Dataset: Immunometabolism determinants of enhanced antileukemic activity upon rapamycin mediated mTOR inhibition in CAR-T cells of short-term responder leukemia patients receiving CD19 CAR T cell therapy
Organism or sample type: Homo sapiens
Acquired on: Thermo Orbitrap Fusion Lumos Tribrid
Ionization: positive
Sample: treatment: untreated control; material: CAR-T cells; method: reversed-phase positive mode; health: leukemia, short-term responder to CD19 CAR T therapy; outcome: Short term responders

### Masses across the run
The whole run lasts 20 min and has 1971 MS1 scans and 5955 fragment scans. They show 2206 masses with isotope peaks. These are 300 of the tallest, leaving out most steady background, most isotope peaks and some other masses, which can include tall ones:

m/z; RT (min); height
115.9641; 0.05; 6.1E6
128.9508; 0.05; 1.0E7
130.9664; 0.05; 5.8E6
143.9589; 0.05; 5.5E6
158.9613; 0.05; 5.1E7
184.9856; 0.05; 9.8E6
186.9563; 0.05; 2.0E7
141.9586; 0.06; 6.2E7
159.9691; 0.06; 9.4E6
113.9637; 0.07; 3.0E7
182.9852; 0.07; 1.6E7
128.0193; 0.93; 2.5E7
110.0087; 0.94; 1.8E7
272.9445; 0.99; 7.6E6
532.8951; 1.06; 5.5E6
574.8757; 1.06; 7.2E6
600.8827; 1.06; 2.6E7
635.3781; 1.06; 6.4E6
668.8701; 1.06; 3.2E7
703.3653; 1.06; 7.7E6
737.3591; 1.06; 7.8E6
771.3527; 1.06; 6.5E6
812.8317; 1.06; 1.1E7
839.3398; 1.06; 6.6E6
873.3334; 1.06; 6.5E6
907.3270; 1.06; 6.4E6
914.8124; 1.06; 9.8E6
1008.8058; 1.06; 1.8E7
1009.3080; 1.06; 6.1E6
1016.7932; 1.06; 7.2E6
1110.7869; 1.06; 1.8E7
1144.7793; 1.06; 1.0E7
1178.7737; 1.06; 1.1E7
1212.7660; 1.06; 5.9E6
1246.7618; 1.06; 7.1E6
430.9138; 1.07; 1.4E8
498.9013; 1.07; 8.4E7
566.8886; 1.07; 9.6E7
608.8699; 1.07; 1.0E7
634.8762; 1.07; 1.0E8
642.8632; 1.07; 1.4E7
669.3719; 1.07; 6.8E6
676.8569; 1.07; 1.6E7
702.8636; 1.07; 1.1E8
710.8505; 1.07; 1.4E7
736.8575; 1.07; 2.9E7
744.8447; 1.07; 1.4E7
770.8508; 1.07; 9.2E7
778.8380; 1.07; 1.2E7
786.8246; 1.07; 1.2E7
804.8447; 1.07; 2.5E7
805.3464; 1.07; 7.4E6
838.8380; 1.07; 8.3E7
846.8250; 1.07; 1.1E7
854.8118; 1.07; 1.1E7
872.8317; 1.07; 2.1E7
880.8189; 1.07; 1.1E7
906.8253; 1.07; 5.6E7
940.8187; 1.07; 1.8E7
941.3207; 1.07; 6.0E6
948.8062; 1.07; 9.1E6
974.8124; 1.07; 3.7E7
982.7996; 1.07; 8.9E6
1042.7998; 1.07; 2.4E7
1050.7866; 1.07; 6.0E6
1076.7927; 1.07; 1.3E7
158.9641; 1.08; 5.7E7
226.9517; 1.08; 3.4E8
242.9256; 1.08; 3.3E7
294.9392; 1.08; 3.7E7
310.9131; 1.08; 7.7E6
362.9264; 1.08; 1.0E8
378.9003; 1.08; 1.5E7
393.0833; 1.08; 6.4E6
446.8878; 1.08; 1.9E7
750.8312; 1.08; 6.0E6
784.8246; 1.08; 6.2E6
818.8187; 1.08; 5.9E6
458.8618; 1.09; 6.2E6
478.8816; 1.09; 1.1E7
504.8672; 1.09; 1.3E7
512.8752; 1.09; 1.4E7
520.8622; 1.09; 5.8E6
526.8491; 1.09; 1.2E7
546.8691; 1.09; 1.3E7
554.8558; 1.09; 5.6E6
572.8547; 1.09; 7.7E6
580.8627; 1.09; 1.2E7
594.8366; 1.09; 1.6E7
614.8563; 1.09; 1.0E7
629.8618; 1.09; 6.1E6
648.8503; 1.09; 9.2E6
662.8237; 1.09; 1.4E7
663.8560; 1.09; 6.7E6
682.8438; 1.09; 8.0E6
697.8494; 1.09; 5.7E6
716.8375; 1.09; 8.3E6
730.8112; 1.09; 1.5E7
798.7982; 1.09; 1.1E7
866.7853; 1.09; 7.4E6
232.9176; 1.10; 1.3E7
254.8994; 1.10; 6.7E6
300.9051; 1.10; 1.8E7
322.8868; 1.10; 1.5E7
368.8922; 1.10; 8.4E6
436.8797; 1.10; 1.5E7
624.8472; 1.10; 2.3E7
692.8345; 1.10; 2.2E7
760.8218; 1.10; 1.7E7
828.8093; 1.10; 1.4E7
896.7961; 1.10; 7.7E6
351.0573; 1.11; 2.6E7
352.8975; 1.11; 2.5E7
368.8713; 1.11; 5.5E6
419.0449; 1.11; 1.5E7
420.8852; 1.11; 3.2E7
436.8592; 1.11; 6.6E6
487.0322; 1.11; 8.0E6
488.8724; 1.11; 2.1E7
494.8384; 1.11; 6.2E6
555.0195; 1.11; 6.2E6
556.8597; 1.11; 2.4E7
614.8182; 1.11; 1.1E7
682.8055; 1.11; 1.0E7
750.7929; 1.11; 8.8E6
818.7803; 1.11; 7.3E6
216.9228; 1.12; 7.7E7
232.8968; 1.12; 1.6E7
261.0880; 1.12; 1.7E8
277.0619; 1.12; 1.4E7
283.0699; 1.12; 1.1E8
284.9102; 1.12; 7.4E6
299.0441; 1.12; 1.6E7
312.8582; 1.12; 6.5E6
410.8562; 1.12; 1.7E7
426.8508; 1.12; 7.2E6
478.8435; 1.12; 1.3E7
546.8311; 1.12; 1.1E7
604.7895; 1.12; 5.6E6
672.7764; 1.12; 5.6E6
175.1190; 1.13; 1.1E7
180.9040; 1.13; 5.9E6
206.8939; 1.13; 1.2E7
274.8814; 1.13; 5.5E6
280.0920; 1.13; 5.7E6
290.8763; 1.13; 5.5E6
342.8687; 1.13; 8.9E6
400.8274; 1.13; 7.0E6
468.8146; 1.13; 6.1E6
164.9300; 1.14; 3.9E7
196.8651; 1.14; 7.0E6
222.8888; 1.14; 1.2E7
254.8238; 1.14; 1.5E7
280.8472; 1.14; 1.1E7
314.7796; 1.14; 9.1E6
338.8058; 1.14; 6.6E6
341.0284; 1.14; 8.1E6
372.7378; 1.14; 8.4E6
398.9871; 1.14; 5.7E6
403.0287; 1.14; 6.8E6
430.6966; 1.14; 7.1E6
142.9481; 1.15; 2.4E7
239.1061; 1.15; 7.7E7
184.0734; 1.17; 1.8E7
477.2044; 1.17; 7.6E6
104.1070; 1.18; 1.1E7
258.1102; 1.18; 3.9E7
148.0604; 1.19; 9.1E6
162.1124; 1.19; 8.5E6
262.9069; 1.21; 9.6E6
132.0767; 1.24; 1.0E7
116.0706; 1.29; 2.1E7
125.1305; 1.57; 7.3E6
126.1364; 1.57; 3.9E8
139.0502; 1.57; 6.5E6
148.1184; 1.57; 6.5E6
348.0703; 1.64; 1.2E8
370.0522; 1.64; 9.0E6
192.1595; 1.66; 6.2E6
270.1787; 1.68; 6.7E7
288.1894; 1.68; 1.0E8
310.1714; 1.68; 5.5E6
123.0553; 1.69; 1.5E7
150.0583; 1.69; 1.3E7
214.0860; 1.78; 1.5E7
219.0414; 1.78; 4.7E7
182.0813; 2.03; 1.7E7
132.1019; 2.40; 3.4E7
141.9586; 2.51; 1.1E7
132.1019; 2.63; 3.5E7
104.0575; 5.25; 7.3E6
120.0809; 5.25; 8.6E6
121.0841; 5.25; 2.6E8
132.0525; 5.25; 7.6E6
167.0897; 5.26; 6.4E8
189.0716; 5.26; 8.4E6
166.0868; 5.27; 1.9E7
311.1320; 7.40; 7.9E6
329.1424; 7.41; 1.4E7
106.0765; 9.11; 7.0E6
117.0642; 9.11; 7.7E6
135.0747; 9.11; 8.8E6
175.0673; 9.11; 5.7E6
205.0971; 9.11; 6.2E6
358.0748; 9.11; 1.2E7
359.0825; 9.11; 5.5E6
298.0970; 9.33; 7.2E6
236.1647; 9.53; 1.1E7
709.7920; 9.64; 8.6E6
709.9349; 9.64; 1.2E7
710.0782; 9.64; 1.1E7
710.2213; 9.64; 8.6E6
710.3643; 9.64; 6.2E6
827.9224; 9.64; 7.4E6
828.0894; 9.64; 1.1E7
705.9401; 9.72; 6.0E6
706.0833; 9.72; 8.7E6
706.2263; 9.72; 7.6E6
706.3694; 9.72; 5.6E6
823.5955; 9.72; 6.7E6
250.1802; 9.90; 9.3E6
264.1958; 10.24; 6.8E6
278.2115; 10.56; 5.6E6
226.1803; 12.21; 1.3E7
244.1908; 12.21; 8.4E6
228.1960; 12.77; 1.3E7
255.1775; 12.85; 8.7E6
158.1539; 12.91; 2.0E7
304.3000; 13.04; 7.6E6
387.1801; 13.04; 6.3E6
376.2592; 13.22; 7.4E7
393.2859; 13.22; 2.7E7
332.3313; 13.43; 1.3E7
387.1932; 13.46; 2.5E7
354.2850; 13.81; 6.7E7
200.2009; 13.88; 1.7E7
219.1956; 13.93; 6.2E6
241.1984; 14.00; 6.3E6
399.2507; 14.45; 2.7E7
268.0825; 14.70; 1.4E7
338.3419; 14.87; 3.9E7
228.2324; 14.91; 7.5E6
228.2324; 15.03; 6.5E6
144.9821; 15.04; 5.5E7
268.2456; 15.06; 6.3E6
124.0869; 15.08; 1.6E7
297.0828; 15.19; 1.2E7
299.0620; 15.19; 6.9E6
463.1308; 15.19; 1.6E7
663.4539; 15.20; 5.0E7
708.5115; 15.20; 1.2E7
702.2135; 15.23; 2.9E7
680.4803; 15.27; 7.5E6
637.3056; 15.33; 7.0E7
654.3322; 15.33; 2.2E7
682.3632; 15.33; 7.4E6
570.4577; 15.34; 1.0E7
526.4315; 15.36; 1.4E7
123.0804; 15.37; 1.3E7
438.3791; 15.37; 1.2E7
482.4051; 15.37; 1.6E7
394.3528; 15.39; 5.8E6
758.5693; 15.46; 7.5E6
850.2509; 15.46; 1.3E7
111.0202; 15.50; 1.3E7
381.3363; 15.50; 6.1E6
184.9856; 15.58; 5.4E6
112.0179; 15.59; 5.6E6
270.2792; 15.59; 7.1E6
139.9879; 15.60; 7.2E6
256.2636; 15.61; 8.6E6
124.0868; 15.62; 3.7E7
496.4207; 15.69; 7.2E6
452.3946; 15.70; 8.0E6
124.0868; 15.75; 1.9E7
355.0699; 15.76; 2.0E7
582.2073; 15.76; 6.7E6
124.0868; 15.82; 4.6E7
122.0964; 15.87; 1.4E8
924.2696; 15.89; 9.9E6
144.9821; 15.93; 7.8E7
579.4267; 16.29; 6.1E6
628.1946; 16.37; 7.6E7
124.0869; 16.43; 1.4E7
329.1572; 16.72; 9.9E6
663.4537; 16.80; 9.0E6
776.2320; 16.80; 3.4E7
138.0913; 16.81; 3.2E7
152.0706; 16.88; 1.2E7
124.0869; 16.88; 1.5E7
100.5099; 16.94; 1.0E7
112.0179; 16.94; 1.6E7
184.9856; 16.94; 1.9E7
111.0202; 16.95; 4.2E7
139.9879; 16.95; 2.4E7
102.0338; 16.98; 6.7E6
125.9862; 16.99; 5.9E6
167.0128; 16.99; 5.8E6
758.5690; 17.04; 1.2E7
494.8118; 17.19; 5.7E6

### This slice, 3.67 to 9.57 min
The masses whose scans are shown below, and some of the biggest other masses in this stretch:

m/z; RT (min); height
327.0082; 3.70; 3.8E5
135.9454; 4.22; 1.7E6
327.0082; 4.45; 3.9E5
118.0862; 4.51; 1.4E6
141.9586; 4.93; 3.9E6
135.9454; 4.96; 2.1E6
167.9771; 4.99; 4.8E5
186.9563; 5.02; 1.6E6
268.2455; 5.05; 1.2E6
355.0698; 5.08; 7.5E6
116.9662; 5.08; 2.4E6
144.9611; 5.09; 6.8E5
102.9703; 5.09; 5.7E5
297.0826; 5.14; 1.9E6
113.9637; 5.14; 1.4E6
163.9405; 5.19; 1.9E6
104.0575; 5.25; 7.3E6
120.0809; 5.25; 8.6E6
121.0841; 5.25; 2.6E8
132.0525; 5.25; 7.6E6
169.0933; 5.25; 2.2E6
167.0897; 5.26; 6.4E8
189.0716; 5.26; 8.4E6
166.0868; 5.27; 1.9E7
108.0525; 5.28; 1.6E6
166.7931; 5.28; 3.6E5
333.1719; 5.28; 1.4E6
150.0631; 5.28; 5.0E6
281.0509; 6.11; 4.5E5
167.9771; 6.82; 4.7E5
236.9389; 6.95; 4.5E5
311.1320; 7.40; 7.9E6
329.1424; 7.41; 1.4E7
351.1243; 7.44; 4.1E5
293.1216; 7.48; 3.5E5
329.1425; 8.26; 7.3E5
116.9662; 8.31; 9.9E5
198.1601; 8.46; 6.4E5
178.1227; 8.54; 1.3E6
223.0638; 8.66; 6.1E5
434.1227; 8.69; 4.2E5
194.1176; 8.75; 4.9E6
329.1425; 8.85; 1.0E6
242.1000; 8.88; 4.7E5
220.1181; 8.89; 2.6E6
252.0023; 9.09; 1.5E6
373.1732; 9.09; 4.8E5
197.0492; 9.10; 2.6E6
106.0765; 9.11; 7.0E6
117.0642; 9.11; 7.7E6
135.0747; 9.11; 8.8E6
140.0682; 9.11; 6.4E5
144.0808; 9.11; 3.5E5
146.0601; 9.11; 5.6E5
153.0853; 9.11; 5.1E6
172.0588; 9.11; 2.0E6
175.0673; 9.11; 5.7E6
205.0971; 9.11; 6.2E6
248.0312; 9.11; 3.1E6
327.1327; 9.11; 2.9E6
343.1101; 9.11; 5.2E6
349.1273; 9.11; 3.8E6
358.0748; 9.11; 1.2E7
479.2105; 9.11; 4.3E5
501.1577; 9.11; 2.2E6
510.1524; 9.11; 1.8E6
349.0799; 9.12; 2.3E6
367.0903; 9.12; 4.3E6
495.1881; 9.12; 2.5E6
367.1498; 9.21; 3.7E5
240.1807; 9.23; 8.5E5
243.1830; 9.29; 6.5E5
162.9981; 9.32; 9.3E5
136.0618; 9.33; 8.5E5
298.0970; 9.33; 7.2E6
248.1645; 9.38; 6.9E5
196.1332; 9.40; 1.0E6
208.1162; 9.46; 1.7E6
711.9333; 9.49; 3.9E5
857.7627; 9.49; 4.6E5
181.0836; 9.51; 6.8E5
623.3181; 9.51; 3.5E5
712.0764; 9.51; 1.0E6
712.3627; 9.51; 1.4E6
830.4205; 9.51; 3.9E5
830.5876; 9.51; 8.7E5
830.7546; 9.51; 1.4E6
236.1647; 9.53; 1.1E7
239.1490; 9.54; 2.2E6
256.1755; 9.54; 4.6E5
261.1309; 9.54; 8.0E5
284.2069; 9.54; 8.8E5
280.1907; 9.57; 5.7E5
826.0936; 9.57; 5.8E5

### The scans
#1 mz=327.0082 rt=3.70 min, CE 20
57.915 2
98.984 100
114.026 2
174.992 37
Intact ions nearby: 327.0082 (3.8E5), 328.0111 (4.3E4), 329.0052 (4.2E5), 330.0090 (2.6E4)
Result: Tentatively Tris(1-chloro-2-propyl)phosphate, CC(CCl)OP(=O)(OC(C)CCl)OC(C)CCl or a related isomer (C9H18Cl3O4P, [M+H]+). Class: Organic phosphoric acids and derivatives.
Ranked candidates for C9H18Cl3O4P [M+H]+:
Tris(1-chloro-2-propyl)phosphate, CC(CCl)OP(=O)(OC(C)CCl)OC(C)CCl (38%)
Tris(2-chloropropyl) phosphate, CC(Cl)COP(=O)(OCC(C)Cl)OCC(C)Cl (19%)
none of these (43%)

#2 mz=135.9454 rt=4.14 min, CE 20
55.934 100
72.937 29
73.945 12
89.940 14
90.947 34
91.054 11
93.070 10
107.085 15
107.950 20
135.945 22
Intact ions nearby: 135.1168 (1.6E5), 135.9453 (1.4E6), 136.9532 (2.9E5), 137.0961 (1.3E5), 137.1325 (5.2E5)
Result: Reads as inorganic or metal-containing ion.

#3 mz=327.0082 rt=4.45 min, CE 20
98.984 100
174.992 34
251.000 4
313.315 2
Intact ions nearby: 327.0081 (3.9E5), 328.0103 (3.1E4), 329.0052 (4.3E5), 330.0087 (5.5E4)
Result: Tentative composition C9H19Cl3O4P+.
Ranked candidates for C9H18Cl3O4P [M+H]+:
Tris(2-chloropropyl) phosphate, CC(Cl)COP(=O)(OCC(C)Cl)OCC(C)Cl (19%)
Tris(1-chloro-2-propyl)phosphate, CC(CCl)OP(=O)(OC(C)CCl)OC(C)CCl (17%)
bis(1-chloropropan-2-yl) 2-chloropropyl phosphate, CC(Cl)COP(=O)(OC(C)CCl)OC(C)CCl (6%)
1-chloropropan-2-yl bis(2-chloropropyl) phosphate, CC(Cl)COP(=O)(OCC(C)Cl)OC(C)CCl (4%)
Tris(3-chloropropyl) phosphate, O=P(OCCCCl)(OCCCCl)OCCCCl (4%)
none of these (50%)

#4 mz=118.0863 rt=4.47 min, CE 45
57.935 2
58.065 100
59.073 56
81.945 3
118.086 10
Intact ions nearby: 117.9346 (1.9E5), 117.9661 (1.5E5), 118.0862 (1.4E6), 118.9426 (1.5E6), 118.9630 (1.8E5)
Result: The ion is C5H12NO2+. Class: Carboxylic acids and derivatives.
Assigned peaks:
m/z 118.086 C5H12NO2+ (precursor)
m/z 58.065 C3H8N+

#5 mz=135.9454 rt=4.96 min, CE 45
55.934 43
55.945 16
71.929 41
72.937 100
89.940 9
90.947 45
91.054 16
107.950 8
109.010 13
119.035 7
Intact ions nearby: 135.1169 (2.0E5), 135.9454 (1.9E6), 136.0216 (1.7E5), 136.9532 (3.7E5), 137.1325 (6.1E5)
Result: Reads as inorganic or metal-containing ion.

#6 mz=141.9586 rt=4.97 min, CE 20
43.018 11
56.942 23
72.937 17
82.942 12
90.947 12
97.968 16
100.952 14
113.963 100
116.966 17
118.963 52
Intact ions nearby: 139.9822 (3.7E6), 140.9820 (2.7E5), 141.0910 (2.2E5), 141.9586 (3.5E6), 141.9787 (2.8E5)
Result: Reads as inorganic or metal-containing ion.

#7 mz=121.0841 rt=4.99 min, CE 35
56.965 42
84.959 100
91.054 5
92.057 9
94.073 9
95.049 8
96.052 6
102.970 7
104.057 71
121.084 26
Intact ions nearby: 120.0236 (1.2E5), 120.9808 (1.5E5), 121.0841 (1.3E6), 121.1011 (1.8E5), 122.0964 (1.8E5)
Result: The ion is C8H10N+. What was isolated is the M+1 isotope of that ion.

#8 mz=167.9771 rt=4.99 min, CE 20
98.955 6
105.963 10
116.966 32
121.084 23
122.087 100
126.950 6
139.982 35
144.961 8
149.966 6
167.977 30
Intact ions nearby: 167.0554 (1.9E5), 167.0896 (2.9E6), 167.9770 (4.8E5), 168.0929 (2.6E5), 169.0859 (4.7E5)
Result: Reads as inorganic or metal-containing ion. A better scan would help confirm this.

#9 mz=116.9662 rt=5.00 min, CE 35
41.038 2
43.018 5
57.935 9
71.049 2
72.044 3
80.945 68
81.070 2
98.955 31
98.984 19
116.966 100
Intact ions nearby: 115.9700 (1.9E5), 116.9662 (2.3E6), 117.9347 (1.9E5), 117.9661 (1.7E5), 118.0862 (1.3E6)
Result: Reads as inorganic or metal-containing ion.

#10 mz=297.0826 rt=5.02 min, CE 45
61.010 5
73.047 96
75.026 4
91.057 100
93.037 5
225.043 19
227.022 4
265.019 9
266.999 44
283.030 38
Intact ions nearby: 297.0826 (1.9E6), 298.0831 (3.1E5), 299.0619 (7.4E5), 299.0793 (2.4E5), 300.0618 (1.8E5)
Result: Reads as siloxane background ion.

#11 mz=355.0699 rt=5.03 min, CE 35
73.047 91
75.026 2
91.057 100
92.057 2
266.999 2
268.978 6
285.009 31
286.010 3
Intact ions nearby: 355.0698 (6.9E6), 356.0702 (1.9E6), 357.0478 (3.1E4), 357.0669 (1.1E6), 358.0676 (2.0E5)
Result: Reads as siloxane background ion.

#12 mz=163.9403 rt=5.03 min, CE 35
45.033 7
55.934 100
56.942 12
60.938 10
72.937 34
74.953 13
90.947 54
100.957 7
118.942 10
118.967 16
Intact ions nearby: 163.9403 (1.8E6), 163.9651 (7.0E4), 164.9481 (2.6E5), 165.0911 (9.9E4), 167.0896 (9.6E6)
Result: Reads as inorganic or metal-containing ion.

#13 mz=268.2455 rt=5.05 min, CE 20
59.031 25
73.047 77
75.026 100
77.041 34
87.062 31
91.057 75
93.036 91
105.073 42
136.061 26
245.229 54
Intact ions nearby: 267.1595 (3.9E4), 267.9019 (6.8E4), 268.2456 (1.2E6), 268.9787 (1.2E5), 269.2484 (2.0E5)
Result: No confident formula. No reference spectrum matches.

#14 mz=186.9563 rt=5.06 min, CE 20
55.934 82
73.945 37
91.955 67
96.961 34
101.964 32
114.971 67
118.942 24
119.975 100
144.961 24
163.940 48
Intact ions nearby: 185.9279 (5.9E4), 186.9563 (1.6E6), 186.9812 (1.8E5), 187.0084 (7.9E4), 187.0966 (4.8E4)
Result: Reads as inorganic or metal-containing ion.

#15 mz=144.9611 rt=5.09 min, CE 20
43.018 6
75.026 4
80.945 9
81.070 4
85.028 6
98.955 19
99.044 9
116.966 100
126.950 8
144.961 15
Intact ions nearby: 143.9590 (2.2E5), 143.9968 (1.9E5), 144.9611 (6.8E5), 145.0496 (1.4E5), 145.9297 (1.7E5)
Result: Mass differences fit CO to 116.966, CH2O2 to 98.955. No confident formula. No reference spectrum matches.

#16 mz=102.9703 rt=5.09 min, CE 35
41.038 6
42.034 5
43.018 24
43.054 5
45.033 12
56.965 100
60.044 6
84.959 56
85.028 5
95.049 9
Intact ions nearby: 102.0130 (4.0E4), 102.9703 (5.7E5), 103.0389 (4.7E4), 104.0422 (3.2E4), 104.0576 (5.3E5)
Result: Mass differences fit H2O to 84.959, CH2O2 to 56.965. No confident formula. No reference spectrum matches.

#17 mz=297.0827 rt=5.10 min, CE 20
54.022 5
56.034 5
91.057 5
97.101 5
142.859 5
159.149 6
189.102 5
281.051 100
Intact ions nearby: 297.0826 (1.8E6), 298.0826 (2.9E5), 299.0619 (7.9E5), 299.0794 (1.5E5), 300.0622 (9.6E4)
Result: Reads as siloxane background ion. A better scan would help confirm this.

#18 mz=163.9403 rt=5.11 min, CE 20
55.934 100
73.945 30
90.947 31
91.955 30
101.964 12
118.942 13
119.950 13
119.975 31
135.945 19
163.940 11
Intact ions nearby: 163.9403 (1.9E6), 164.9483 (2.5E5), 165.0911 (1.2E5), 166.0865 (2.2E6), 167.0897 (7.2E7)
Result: Reads as inorganic or metal-containing ion.

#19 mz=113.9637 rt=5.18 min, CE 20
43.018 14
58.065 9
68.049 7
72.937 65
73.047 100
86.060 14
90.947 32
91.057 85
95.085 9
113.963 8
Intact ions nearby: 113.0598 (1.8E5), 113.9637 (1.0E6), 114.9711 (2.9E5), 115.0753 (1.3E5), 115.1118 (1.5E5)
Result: No confident formula. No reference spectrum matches.

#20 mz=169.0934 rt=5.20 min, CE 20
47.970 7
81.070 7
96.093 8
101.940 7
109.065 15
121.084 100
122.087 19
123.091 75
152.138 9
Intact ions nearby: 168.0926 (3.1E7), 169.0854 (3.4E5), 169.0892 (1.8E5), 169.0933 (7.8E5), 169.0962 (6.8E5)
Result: No confident formula. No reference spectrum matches. The spectrum may be mixed.

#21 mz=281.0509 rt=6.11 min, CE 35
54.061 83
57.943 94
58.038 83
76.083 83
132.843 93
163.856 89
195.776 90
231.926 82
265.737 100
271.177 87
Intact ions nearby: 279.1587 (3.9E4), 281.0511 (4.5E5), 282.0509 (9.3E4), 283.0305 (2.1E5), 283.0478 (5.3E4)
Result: Reads as inorganic or metal-containing ion.

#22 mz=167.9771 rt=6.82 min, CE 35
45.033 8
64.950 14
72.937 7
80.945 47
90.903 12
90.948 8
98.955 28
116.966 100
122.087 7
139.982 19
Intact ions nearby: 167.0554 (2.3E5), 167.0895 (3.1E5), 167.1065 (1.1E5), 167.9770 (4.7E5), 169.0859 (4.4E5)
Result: Reads as inorganic or metal-containing ion.

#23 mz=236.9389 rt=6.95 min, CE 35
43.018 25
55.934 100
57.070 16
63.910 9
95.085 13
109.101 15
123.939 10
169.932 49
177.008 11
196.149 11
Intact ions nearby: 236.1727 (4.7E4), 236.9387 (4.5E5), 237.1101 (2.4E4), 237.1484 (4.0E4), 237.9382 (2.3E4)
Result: Reads as inorganic or metal-containing ion.

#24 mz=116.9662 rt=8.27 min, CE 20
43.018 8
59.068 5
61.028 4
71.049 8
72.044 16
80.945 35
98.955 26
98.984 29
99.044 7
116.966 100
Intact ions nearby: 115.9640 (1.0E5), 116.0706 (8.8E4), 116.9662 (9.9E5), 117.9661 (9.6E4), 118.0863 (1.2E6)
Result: Reads as inorganic or metal-containing ion. A better scan would help confirm this.

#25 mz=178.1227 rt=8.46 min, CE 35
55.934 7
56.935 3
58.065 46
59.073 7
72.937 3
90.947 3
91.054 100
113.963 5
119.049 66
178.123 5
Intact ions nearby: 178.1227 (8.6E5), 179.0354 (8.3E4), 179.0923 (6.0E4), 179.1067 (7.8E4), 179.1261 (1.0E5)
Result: The ion is C11H16NO+.
Ranked candidates for C11H16NO [M]+:
(3-formylphenyl)methyl-trimethylazanium, C[N+](C)(C)Cc1cccc(C=O)c1 (34%)
(2-formylphenyl)methyl-trimethylazanium, C[N+](C)(C)Cc1ccccc1C=O (27%)
trimethyl(phenacyl)azanium, C[N+](C)(C)CC(=O)c1ccccc1 (16%)
(4-formylphenyl)methyl-trimethylazanium, C[N+](C)(C)Cc1ccc(C=O)cc1 (4%)
none of these (19%)
Assigned peaks:
m/z 178.123 C11H16NO+ (precursor)
m/z 119.049 C8H7O+
m/z 91.054 C7H7+
m/z 58.065 C3H8N+

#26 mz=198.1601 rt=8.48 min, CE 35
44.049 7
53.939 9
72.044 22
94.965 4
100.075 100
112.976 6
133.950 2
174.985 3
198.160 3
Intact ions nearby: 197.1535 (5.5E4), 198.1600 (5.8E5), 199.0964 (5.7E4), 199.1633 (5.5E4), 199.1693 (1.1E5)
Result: Tentative composition C10H20N3O+.
Assigned peaks:
m/z 198.160 C10H20N3O+ (precursor)
m/z 100.075 C5H10NO+
m/z 72.044 C3H6NO+
m/z 44.049 C2H6N+

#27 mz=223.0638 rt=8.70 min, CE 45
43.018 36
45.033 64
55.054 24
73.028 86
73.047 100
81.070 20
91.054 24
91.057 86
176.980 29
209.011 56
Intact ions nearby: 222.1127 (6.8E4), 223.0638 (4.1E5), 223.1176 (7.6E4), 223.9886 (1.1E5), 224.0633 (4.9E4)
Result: Reads as metal adduct ion. A better scan would help confirm this.

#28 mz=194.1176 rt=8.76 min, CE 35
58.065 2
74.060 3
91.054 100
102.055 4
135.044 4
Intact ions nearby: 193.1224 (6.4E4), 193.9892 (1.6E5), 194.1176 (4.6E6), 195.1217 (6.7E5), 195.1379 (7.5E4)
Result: The ion is C11H16NO2+.
Assigned peaks:
m/z 91.054 C7H7+

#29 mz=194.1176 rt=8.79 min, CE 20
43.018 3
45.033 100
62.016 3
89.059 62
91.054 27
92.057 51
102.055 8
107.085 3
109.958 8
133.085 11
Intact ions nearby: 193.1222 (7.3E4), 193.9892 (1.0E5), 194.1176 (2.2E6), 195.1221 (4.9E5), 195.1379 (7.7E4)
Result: The ion is C11H16NO2+.
Assigned peaks:
m/z 102.055 C4H8NO2+
m/z 91.054 C7H7+
m/z 45.033 C2H5O+

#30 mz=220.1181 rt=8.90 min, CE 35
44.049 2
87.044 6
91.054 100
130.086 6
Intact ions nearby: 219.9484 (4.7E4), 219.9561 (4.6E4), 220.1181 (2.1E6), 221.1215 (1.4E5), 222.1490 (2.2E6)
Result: The ion is C9H18NO5+. A better scan would help confirm this.
Assigned peaks:
m/z 130.086 C6H12NO2+
m/z 91.054 C7H7+
m/z 87.044 C4H7O2+

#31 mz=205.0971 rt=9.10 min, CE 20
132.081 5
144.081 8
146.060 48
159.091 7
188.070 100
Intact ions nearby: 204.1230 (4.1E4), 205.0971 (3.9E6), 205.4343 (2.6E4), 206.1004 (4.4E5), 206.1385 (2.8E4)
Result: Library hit: Tryptophan; C11H12N2O2; [M+H]+; NC(Cc1c[nH]c2ccccc12)C(=O)O. The isomer O=C(O)CNCc1c[nH]c2ccccc12 fits about as well. Class: Organoheterocyclic compounds / Indoles and derivatives.
Assigned peaks:
m/z 188.070 C11H10NO2+
m/z 159.091 C10H11N2+
m/z 146.060 C9H8NO+
m/z 144.081 C10H10N+
m/z 132.081 C9H10N+

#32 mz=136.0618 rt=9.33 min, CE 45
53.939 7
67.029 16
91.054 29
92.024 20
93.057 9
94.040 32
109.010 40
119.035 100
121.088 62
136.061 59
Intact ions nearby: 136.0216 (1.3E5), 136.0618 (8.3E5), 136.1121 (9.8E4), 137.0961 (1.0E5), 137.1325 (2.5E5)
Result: The ion is C5H6N5+. Class: Imidazopyrimidines.
Assigned peaks:
m/z 136.061 C5H6N5+ (precursor)
m/z 119.035 C5H3N4+
m/z 94.040 C4H4N3+
m/z 92.024 C4H2N3+
m/z 67.029 C3H3N2+

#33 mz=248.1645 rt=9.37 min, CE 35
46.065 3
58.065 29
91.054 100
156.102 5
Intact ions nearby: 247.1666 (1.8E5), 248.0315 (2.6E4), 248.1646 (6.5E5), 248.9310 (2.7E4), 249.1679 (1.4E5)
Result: The ion is C15H22NO2+. Class: Benzene and substituted derivatives.
Assigned peaks:
m/z 156.102 C8H14NO2+
m/z 91.054 C7H7+
m/z 58.065 C3H8N+

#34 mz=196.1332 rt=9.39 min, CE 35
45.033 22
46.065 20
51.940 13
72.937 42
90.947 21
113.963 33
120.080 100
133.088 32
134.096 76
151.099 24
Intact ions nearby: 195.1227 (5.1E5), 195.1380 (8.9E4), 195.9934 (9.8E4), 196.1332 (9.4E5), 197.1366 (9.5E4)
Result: The ion is C11H18NO2+. Class: Benzene and substituted derivatives.
Assigned peaks:
m/z 151.099 C9H13NO+•
m/z 134.096 C9H12N+
m/z 120.080 C8H10N+
m/z 46.065 C2H8N+
m/z 45.033 C2H5O+

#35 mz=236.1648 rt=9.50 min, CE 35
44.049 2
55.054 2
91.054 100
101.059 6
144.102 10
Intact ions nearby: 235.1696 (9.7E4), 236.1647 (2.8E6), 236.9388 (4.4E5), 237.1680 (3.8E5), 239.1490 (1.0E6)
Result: Likely formula C14H22NO2 ([M]+, ion C14H22NO2+).
Ranked candidates for C14H22NO2 [M]+:
C[N+](C)(CCCCC(=O)O)Cc1ccccc1 (in silico) (17%)
none of these (83%)
Assigned peaks:
m/z 144.102 C7H14NO2+
m/z 101.059 C5H9O2+
m/z 91.054 C7H7+

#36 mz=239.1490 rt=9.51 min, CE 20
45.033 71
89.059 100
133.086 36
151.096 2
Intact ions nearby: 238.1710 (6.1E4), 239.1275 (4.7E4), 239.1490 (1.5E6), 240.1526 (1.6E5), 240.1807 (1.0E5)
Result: The ion is C10H23O6+. Class: Organooxygen compounds.
Assigned peaks:
m/z 133.086 C6H13O3+
m/z 89.059 C4H9O2+
m/z 45.033 C2H5O+

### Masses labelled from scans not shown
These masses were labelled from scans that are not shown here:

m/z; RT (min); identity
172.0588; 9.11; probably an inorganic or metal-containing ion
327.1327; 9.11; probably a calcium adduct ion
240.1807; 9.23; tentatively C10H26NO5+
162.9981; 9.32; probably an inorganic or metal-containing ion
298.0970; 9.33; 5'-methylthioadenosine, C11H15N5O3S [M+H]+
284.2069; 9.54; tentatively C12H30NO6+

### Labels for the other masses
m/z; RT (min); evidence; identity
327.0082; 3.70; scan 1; tentatively Tris(1-chloro-2-propyl)phosphate or an isomer, C9H18Cl3O4P [M+H]+, usually a lab contaminant
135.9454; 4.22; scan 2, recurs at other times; probably an inorganic or metal-containing ion (perhaps background, or a peak's tail)
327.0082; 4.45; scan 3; tentatively C9H19Cl3O4P+
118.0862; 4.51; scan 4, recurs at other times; C5H12NO2+ (perhaps background, or a peak's tail)
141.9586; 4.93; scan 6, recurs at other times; probably an inorganic or metal-containing ion (perhaps background, or a peak's tail)
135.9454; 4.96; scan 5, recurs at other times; probably an inorganic or metal-containing ion (perhaps background, or a peak's tail)
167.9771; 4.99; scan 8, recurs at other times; probably an inorganic or metal-containing ion (perhaps background, or a peak's tail)
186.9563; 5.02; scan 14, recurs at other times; probably an inorganic or metal-containing ion (perhaps background, or a peak's tail)
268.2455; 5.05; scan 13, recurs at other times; unknown (perhaps background, or a peak's tail)
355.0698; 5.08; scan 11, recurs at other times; probably a siloxane background ion (perhaps background, or a peak's tail)
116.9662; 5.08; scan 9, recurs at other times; probably an inorganic or metal-containing ion (perhaps background, or a peak's tail)
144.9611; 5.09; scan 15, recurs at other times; unknown (perhaps background, or a peak's tail)
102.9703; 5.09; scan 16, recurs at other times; unknown (perhaps background, or a peak's tail)
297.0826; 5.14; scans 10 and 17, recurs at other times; probably a siloxane background ion (perhaps background, or a peak's tail)
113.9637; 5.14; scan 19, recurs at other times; unknown (perhaps background, or a peak's tail)
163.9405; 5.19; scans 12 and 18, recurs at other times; probably an inorganic or metal-containing ion (perhaps background, or a peak's tail)
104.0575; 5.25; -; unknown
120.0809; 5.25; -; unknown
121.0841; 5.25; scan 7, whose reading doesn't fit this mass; unknown
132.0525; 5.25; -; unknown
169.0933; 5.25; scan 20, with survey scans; probably an isotope peak of 167.0897
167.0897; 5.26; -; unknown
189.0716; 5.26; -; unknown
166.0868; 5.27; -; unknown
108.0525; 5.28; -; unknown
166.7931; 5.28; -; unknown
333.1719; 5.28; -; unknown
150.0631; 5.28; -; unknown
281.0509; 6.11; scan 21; probably an inorganic or metal-containing ion
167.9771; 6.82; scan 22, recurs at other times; probably an inorganic or metal-containing ion (perhaps background, or a peak's tail)
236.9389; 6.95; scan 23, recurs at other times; probably an inorganic or metal-containing ion (perhaps background, or a peak's tail)
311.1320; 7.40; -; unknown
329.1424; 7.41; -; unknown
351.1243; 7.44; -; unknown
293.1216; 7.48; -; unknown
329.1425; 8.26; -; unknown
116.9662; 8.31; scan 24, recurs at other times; probably an inorganic or metal-containing ion (perhaps background, or a peak's tail)
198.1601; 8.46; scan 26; tentatively C10H20N3O+
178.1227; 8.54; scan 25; C11H16NO+
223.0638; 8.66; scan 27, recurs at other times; probably a metal adduct ion (perhaps background, or a peak's tail)
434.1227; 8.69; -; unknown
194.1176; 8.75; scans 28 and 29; C11H16NO2+
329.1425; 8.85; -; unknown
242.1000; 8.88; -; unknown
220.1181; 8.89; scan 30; probably C9H18NO5+
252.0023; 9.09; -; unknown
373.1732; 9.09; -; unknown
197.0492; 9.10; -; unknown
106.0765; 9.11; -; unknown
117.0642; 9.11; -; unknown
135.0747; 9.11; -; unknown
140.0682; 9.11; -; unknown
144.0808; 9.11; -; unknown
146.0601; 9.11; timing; probably an in-source fragment of the molecule that gives 205.0971 (putatively Tryptophan or an isomer)
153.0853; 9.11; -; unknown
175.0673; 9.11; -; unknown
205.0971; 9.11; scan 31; putatively Tryptophan or an isomer, C11H12N2O2 [M+H]+
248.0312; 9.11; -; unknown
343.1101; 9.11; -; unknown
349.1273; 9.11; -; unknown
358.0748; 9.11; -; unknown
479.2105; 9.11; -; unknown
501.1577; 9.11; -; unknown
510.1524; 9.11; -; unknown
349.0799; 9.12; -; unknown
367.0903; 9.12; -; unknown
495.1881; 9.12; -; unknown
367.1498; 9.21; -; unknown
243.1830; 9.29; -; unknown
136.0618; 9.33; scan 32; C5H6N5+
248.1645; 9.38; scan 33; C15H22NO2+
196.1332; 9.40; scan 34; C11H18NO2+
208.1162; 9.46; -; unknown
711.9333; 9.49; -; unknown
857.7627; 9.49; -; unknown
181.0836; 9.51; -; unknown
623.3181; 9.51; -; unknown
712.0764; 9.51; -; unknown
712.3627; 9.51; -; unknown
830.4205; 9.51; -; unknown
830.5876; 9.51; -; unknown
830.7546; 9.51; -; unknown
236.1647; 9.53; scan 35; probably C14H22NO2 [M]+
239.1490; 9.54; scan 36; C10H23O6+, which with 261.1309 and 256.1755 fits [M+H]+ of C10H22O6
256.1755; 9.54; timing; probably [M+NH4]+ of the molecule that gives 239.1490 (C10H22O6)
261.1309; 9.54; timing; probably [M+Na]+ of the molecule that gives 239.1490 (C10H22O6)
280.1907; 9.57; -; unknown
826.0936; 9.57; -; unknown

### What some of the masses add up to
- At 9.11 min, 2 masses probably come from one molecule, putatively Tryptophan or an isomer (C11H12N2O2): 205.0971 [M+H]+ and 146.0601 fragment.
- At 9.54 min, 3 masses probably come from one molecule, C10H22O6: 239.1490 [M+H]+, 261.1309 [M+Na]+ and 256.1755 [M+NH4]+.